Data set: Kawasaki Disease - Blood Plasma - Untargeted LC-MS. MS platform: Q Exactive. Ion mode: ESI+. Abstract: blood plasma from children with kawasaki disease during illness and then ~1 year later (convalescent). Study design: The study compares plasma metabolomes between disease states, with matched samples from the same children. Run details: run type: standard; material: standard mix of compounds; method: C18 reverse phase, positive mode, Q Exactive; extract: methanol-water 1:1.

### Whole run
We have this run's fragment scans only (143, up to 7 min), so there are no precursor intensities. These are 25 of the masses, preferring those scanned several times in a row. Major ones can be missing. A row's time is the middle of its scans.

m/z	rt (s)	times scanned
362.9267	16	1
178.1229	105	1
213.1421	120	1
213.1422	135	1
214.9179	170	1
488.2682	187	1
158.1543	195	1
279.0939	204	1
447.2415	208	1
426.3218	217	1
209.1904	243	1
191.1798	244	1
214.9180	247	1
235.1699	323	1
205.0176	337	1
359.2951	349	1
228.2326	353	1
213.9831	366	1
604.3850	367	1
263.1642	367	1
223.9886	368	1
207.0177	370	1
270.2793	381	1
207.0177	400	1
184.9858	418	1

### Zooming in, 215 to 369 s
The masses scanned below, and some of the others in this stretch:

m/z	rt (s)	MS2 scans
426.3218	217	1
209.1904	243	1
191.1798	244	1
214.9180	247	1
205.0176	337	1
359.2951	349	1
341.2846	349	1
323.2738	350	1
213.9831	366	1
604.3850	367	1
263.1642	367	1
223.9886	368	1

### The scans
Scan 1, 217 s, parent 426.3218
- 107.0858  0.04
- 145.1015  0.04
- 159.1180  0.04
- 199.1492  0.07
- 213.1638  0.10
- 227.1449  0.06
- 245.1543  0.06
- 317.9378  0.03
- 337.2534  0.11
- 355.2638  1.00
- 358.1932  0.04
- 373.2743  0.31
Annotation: cholic acid, C24H40O5, [M+NH4]+, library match (level 2). SMILES CC(CCC(=O)O)C1CCC2C3C(O)CC4CC(O)CCC4(C)C3CC(O)C12C Regioisomers cannot be ruled out by MS2.
Peak formulas, by exact mass:
  373.2743 C24H37O3+ (2 H2O + NH3 lost)
  355.2638 C24H35O2+
  337.2534 C24H33O+
  213.1638 C16H21+
  199.1492 C15H19+
  159.1180 C12H15+
  145.1015 C11H13+
  107.0858 C8H11+

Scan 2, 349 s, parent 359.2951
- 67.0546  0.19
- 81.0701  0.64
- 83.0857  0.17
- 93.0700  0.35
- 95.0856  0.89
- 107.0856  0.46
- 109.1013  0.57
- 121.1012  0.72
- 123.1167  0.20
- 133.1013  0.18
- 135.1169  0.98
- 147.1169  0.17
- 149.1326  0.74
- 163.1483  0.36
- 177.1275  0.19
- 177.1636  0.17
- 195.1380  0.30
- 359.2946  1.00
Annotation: [M+H-H2O]+ of Lithocholic acid (C24H40O3); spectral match. CC(CCC(=O)O)C1CCC2C3CCC4CC(O)CCC4(C)C3CCC12C.
Peak formulas, by exact mass:
  359.2946 C24H39O2+ (precursor)
  195.1380 C12H19O2+
  177.1636 C13H21+
  177.1275 C12H17O+
  163.1483 C12H19+
  149.1326 C11H17+
  147.1169 C11H15+
  135.1169 C10H15+
  133.1013 C10H13+
  123.1167 C9H15+
  121.1012 C9H13+
  109.1013 C8H13+
  107.0856 C8H11+
  95.0856 C7H11+
  93.0700 C7H9+
  83.0857 C6H11+
  81.0701 C6H9+
  67.0546 C5H7+

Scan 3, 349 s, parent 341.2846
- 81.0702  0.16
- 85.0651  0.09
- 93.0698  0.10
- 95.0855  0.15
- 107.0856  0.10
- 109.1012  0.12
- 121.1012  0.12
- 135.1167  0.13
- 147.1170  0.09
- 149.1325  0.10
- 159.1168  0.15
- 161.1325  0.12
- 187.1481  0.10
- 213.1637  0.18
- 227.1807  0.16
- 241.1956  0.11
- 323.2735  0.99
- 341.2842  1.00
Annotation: Appears at about the same time as scan 2, and together they fit one molecule, C24H40O3, as [M+H-H2O]+ there and [M+H-2H2O]+ here. The ion is then C24H37O+.
Chance of each structure:
  CC(CCC=O)C1CCC2C3CCC4CC(O)CCC4(C)C3=CCC12C as [M+H-H2O]+, p=4%
  CC(=O)CCCC1CCC2C3CC=C4CC(O)CCC4(C)C3CCC12C as [M+H-H2O]+, p=3%
  Lithocholic acid, CC(CCC(=O)O)C1CCC2C3CCC4CC(O)CCC4(C)C3CCC12C as [M+H-2H2O]+, p=3%
  none of these, p=90%
Peak formulas, by exact mass:
  341.2842 C24H37O+ (precursor)
  323.2735 C24H35+ (H2O lost)
  241.1956 C18H25+
  227.1807 C17H23+
  213.1637 C16H21+
  187.1481 C14H19+
  161.1325 C12H17+
  159.1168 C12H15+
  149.1325 C11H17+
  147.1170 C11H15+
  135.1167 C10H15+
  121.1012 C9H13+
  109.1012 C8H13+
  107.0856 C8H11+
  95.0855 C7H11+
  93.0698 C7H9+
  85.0651 C5H9O+
  81.0702 C6H9+

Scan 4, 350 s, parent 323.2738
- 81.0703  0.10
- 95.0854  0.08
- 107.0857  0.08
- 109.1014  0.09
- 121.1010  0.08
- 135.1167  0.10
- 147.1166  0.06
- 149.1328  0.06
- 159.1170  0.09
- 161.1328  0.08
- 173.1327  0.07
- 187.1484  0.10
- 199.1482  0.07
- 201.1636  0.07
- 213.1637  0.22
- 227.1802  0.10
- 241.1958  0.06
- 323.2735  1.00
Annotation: Ion formula C24H35+; adduct and structure open. (p = 0.94).
Peak formulas, by exact mass:
  323.2735 C24H35+ (precursor)
  241.1958 C18H25+ (C6H10 lost)
  227.1802 C17H23+ (C7H12 lost)
  213.1637 C16H21+
  201.1636 C15H21+
  199.1482 C15H19+
  187.1484 C14H19+
  173.1327 C13H17+
  161.1328 C12H17+
  159.1170 C12H15+
  149.1328 C11H17+
  147.1166 C11H15+
  135.1167 C10H15+
  121.1010 C9H13+
  109.1014 C8H13+
  107.0857 C8H11+
  95.0854 C7H11+
  81.0703 C6H9+

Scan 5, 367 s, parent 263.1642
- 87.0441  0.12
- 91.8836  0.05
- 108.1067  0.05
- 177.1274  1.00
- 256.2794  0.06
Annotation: Ion formula C16H23O3+; adduct and structure open. (p = 0.97).
Peak formulas, by exact mass:
  177.1274 C12H17O+ (C4H6O2 lost)
  87.0441 C4H7O2+

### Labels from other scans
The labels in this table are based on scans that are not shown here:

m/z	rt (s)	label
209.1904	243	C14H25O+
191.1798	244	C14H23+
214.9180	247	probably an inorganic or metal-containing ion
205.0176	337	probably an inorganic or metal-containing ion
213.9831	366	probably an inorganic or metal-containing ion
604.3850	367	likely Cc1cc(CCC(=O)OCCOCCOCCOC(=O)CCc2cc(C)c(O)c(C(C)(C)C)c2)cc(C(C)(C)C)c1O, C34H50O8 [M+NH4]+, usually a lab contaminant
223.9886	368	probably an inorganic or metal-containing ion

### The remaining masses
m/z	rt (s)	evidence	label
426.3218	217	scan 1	putatively cholic acid, C24H40O5 [M+NH4]+
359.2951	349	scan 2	putatively Lithocholic acid, C24H40O3 [M+H-H2O]+
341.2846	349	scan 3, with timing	probably [M+H-2H2O]+ of the molecule that gives 359.2951 (putatively Lithocholic acid)
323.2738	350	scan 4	C24H35+
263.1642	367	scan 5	C16H23O3+

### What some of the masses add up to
- At 349 s, 2 masses probably come from one molecule, putatively Lithocholic acid (C24H40O3): 359.2951 [M+H-H2O]+ and 341.2846 [M+H-2H2O]+.